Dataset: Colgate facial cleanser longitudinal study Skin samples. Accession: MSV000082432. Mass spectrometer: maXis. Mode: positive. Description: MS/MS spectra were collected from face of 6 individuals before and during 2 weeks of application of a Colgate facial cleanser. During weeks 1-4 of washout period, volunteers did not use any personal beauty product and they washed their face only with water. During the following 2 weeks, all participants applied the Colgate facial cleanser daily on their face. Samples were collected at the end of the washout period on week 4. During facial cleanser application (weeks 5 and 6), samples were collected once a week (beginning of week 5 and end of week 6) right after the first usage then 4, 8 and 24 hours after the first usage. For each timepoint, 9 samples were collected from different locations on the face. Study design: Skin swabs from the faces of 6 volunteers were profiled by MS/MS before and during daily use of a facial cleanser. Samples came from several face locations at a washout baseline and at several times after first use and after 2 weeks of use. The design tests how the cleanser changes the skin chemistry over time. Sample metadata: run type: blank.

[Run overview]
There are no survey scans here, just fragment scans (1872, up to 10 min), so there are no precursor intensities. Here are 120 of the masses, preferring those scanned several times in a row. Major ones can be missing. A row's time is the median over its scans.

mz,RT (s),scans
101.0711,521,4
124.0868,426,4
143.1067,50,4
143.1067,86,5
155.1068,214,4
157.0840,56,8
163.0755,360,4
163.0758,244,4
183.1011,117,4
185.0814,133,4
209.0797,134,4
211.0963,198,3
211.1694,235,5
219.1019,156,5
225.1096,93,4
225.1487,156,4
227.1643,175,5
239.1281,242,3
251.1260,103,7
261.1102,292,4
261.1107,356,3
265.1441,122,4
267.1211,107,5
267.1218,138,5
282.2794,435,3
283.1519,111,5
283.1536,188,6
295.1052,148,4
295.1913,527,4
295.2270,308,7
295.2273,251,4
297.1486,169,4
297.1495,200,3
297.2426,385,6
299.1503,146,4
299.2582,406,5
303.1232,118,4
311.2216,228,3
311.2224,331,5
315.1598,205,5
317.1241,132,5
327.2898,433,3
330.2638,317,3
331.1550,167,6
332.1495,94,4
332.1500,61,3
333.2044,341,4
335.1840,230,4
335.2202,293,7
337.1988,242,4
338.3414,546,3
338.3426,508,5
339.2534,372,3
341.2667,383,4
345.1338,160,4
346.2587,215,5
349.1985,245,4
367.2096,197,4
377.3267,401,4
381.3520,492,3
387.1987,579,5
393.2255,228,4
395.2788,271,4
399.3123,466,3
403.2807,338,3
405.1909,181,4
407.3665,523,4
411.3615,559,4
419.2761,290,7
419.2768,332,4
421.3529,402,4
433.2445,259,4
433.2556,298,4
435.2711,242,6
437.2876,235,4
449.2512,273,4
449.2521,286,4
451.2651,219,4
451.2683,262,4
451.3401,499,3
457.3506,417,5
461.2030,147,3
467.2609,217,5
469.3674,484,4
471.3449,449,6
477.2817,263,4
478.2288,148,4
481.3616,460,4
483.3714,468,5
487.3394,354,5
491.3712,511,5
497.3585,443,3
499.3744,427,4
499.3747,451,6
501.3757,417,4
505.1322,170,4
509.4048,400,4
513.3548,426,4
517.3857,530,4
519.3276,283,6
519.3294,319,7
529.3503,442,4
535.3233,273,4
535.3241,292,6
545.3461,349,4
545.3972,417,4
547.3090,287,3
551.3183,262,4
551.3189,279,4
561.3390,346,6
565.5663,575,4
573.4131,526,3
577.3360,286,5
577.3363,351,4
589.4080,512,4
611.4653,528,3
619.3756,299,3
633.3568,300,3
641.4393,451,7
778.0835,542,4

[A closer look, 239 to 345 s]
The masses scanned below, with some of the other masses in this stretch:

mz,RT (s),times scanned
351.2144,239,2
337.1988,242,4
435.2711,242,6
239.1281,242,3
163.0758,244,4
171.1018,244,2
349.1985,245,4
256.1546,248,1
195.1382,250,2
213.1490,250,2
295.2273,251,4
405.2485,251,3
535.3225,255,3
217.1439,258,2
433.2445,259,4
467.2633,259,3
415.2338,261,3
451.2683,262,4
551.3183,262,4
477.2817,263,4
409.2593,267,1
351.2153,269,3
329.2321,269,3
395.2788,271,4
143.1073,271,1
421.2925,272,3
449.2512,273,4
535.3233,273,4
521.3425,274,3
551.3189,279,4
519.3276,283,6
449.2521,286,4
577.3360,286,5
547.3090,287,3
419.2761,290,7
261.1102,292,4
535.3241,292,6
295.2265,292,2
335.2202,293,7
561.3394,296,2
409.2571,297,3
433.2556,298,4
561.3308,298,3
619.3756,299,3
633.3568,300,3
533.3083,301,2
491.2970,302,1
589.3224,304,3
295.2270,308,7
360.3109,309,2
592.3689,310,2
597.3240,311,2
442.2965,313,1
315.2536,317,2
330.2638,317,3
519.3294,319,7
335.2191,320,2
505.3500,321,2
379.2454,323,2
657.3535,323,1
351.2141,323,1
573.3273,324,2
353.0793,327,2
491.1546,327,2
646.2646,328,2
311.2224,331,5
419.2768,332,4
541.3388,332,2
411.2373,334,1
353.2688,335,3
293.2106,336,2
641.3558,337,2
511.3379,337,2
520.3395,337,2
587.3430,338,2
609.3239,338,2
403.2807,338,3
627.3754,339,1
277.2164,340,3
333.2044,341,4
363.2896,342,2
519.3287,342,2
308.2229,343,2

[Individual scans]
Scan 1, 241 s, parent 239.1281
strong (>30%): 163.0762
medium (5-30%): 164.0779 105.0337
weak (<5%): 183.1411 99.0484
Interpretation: C13H19O4+; most likely C13H18O4 as [M+H]+. No structure assigned. Class: Benzene and substituted derivatives.
Peak formulas, by exact mass: 163.0762 C10H11O2+; 105.0337 C7H5O+

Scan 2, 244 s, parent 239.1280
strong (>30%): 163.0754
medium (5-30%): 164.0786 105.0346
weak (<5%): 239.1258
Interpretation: C13H19O4+; most likely C13H18O4 as [M+H]+. No structure assigned. Class: Benzene and substituted derivatives.
Peak formulas, by exact mass: 239.1258 C13H19O4+ (precursor); 163.0754 C10H11O2+; 105.0346 C7H5O+

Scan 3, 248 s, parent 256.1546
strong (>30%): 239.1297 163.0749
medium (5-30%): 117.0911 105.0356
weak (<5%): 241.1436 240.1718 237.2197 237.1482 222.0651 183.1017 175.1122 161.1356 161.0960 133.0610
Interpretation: The ion is C13H22NO4+. This ion alone may not settle the call.
Peak formulas, by exact mass: 163.0749 C10H11O2+; 117.0911 C6H13O2+

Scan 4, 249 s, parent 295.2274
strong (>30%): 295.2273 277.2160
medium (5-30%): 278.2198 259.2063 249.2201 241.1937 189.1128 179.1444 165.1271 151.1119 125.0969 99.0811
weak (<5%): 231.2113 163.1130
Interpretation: The ion is C18H31O3+. Class: Fatty Acyls.
Peak formulas, by exact mass: 295.2273 C18H31O3+ (precursor); 277.2160 C18H29O2+; 259.2063 C18H27O+; 249.2201 C17H29O+; 241.1937 C18H25+; 231.2113 C17H27+; 165.1271 C11H17O+; 151.1119 C10H15O+; 125.0969 C8H13O+; 99.0811 C6H11O+

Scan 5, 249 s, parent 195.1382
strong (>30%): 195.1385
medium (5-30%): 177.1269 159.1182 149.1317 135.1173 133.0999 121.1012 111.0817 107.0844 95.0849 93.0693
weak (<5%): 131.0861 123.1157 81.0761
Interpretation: The ion is C12H19O2+.
Peak formulas, by exact mass: 195.1385 C12H19O2+ (precursor); 177.1269 C12H17O+; 149.1317 C11H17+; 135.1173 C10H15+; 133.0999 C10H13+; 131.0861 C10H11+; 123.1157 C9H15+; 121.1012 C9H13+; 107.0844 C8H11+; 95.0849 C7H11+; 93.0693 C7H9+

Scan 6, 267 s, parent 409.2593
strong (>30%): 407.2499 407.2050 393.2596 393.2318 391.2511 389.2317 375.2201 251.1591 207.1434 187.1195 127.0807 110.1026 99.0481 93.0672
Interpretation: Best ion formula, uncertain: C23H37O6+. This scan alone may not settle the call. Some main peaks are unassigned, so the spectrum may be mixed.

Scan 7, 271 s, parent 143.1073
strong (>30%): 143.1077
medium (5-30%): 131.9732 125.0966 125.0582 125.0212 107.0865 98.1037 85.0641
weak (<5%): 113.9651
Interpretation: Best ion formula, uncertain: C8H15O2+. This scan alone may not settle the call.

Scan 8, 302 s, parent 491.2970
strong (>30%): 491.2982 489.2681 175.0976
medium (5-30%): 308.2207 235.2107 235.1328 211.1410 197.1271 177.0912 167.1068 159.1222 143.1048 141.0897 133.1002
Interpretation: No confident formula. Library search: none.

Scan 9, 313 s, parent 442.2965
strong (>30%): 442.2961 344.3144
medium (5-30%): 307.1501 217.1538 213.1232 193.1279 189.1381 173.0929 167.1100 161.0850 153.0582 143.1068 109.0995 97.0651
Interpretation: No confident formula. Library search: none.

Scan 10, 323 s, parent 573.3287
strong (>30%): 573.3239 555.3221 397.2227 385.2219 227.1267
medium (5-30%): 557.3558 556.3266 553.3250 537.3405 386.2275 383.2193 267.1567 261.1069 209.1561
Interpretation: Precursor loses HF to 553.3250. No confident formula. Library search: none.

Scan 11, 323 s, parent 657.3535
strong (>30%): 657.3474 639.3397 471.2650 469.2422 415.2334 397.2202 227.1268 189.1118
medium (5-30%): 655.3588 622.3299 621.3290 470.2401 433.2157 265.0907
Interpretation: Precursor loses H2O to 639.3397, 2 H2O to 621.3290. No confident formula. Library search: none.

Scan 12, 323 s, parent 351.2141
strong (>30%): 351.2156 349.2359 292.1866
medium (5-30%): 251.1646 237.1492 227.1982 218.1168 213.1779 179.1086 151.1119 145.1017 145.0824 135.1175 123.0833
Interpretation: Low-mass fragments fit 145.1017 C11H13+, 135.1175 C10H15+. No confident formula. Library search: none.

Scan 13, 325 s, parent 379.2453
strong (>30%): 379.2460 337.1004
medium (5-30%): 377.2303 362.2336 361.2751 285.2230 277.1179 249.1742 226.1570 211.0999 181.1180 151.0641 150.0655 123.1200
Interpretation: No confident formula. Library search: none.

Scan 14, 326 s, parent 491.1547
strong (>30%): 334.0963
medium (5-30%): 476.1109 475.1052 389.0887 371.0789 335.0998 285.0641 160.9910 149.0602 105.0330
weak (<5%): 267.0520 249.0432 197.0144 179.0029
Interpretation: Best ion formula, uncertain: C24H27O11+. This scan alone may not settle the call. Some main peaks are unassigned, so the spectrum may be mixed.

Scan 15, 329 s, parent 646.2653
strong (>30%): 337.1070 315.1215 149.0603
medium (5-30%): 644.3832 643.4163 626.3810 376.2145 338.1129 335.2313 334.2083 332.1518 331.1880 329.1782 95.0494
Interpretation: [2M+NH4]+ of C18H18O5; best candidate, uncertain: Diethylene glycol dibenzoate, O=C(OCCOCCOC(=O)c1ccccc1)c1ccccc1. This ion alone may not settle the call.
Peak formulas, by exact mass: 337.1070 C20H17O5+; 331.1880 C20H27O4+; 315.1215 C18H19O5+; 149.0603 C9H9O2+; 95.0494 C6H7O+

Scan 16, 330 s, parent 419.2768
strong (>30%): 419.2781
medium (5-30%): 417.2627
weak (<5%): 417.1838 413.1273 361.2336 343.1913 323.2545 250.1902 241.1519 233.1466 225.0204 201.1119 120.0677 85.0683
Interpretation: Best ion formula, uncertain: C25H39O5+. This scan alone may not settle the call.

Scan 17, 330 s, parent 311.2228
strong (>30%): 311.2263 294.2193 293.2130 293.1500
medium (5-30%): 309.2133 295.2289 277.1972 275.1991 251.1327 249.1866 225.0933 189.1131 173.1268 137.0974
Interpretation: Best ion formula, uncertain: C18H31O4+.

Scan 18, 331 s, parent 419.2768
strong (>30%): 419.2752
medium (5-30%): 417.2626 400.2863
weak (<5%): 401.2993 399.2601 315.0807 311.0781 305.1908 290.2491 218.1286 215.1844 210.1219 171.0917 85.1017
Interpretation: Best ion formula, uncertain: C25H39O5+. This scan alone may not settle the call.

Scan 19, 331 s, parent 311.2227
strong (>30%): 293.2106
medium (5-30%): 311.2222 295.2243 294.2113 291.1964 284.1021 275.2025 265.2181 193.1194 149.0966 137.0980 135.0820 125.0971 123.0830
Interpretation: Best ion formula, uncertain: C18H31O4+.
Peak formulas, by exact mass: 311.2222 C18H31O4+ (precursor); 293.2106 C18H29O3+; 149.0966 C10H13O+; 125.0971 C8H13O+

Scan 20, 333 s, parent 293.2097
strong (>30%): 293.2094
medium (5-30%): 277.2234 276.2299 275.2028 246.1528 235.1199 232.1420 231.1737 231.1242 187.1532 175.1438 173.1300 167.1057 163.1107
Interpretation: Best ion formula, uncertain: C18H29O3+. This scan alone may not settle the call.

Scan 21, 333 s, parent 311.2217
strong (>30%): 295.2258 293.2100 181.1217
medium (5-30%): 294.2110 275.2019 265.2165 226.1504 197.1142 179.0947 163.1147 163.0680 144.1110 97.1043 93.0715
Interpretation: Precursor loses H2O to 293.2100, 2 H2O to 275.2019, CH2O2 to 265.2165. Formula candidates: C18H31O4+, score 0.87. If C18H31O4+: fragment formulas: 293.2100 C18H29O3+, 275.2019 C18H27O2+, 265.2165 C17H29O2+, 181.1217 C11H17O2+. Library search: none.

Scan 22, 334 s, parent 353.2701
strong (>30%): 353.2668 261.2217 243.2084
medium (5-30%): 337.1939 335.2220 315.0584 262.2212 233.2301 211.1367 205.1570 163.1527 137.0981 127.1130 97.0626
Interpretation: The ion is C21H37O4+. This scan alone may not settle the call.

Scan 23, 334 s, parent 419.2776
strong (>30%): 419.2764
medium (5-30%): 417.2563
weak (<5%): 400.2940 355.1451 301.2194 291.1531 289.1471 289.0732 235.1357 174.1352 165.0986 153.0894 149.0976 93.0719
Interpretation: Best ion formula, uncertain: C25H39O5+. This scan alone may not settle the call.

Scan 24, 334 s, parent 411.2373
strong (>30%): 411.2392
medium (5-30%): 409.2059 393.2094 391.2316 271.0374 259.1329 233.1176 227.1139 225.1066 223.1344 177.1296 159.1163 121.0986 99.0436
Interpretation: Precursor loses HF to 391.2316. Low-mass fragments fit 159.1163 C12H15+. No confident formula. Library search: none.

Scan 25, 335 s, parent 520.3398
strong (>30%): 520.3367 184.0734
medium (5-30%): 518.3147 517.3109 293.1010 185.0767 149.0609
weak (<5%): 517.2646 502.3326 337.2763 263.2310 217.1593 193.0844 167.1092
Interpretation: Tentatively the lipid LPC 18:2 (C26H50NO7P, [M+H]+).
Peak formulas, by exact mass: 520.3367 C26H51NO7P+ (precursor); 193.0844 C11H13O3+; 184.0734 C5H15NO4P+

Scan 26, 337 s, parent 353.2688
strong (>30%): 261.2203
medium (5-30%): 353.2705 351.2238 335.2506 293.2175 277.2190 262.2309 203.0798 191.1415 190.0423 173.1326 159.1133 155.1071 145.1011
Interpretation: Best ion formula, uncertain: C21H37O4+.
Peak formulas, by exact mass: 353.2705 C21H37O4+ (precursor); 261.2203 C18H29O+; 191.1415 C13H19O+; 173.1326 C13H17+; 155.1071 C9H15O2+; 145.1011 C11H13+

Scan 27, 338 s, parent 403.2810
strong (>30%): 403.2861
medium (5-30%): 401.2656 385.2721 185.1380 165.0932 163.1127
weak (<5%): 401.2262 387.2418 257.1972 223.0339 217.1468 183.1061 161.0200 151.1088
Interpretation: Precursor loses H2O to 385.2721. Low-mass fragments fit 163.1127 C11H15O+. No confident formula. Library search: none.

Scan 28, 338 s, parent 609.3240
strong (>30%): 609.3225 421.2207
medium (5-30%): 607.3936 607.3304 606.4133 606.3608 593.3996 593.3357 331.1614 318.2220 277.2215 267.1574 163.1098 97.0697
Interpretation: Best ion formula, uncertain: C30H50NaO11+. This ion alone may not settle the call.

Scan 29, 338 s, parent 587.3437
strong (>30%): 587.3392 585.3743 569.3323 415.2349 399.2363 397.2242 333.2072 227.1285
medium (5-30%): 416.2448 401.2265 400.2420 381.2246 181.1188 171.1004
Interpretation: Best ion formula, uncertain: C30H51O11+.
Peak formulas, by exact mass: 587.3392 C30H51O11+ (precursor); 569.3323 C30H49O10+; 415.2349 C21H35O8+; 399.2363 C21H35O7+; 397.2242 C21H33O7+; 381.2246 C21H33O6+; 333.2072 C20H29O4+; 227.1285 C12H19O4+; 171.1004 C9H15O3+

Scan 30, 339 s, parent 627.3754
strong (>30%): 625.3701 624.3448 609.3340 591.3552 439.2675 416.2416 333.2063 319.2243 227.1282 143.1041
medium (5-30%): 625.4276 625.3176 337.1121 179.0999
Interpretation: Precursor loses 2 H2O to 591.3552. No confident formula. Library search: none.

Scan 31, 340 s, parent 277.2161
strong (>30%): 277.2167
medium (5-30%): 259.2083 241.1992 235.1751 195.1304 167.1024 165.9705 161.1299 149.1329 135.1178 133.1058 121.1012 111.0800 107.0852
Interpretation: The ion is C18H29O2+.

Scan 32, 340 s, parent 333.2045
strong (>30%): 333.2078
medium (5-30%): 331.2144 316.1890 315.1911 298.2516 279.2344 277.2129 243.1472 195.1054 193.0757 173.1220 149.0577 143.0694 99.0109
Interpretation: Best ion formula, uncertain: C20H29O4+. This scan alone may not settle the call.

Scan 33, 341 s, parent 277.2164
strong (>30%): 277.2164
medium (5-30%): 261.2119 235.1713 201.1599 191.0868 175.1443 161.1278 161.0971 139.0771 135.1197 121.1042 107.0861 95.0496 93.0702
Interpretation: Best ion formula, uncertain: C18H29O2+.

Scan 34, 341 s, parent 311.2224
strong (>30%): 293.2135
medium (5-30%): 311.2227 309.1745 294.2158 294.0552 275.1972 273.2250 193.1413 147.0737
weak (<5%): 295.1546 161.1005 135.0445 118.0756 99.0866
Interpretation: The ion is C18H31O4+. This scan alone may not settle the call.

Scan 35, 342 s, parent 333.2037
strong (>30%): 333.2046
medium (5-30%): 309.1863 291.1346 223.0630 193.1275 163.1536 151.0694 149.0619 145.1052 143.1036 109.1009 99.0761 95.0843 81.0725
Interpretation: Best ion formula, uncertain: C20H29O4+. This scan alone may not settle the call.

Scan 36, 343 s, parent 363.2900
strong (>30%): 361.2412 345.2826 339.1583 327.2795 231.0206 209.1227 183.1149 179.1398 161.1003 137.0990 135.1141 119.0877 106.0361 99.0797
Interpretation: Best ion formula, uncertain: C23H39O3+. This scan alone may not settle the call. Some main peaks are unassigned, so the spectrum may be mixed.

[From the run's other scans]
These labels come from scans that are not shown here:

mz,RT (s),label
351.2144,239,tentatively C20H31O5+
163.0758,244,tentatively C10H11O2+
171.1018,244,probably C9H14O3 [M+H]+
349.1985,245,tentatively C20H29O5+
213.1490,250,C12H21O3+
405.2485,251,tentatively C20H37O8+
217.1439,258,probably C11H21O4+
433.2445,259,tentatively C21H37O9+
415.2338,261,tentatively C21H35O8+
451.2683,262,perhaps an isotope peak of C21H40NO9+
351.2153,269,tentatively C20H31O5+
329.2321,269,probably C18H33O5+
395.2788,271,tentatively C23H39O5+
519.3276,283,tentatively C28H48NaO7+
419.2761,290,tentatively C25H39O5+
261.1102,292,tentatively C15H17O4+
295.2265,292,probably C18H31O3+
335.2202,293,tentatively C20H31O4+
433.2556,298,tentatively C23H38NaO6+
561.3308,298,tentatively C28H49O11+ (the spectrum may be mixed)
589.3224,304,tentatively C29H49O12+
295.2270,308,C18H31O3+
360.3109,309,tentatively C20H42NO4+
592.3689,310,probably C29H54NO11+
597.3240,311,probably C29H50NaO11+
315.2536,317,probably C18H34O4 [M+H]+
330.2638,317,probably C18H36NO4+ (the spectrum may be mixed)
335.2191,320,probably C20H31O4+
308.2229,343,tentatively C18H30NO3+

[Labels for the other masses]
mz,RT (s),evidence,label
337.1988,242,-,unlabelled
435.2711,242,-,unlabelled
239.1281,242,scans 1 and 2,probably C13H18O4 [M+H]+
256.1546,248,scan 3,probably C13H22NO4+
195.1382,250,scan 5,C12H19O2+
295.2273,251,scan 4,C18H31O3+
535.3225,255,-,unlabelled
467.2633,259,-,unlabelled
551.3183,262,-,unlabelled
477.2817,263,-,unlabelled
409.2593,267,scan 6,tentatively C23H37O6+ (the spectrum may be mixed)
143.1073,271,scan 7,tentatively C8H15O2+
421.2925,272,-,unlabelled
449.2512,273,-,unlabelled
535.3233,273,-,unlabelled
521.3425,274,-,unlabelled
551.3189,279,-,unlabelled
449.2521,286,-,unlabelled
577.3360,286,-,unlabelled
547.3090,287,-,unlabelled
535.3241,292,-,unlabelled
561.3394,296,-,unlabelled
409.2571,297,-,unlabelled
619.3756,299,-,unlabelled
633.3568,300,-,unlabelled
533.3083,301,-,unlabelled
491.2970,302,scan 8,unlabelled
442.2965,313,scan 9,unlabelled
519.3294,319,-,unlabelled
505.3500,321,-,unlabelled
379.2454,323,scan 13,unlabelled
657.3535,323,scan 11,unlabelled
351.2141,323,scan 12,unlabelled
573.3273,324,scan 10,unlabelled
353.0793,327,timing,"probably [M+K]+ of the molecule that gives 646.2646 (tentatively Diethylene glycol dibenzoate), usually a lab contaminant"
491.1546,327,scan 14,tentatively C24H27O11+ (the spectrum may be mixed)
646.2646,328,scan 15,"tentatively Diethylene glycol dibenzoate, C18H18O5 [2M+NH4]+, usually a lab contaminant"
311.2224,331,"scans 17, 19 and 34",tentatively C18H31O4+
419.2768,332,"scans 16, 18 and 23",tentatively C25H39O5+
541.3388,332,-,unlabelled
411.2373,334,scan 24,unlabelled
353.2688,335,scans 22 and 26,probably C21H37O4+
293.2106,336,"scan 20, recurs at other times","tentatively C18H29O3+ (perhaps background, or a peak's tail)"
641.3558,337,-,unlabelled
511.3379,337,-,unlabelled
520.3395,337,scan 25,"tentatively LPC 18:2, C26H50NO7P [M+H]+"
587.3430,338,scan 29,tentatively C30H51O11+
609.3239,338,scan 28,tentatively C30H50NaO11+
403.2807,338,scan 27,unlabelled
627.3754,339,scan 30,unlabelled
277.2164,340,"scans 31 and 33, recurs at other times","probably C18H29O2+ (perhaps background, or a peak's tail)"
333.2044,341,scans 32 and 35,tentatively C20H29O4+
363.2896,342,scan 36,tentatively C23H39O3+ (the spectrum may be mixed)
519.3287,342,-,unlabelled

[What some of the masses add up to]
- At 328 s, 2 masses probably come from one molecule, tentatively Diethylene glycol dibenzoate (C18H18O5), usually a lab contaminant: 646.2646 [2M+NH4]+ and 353.0793 [M+K]+.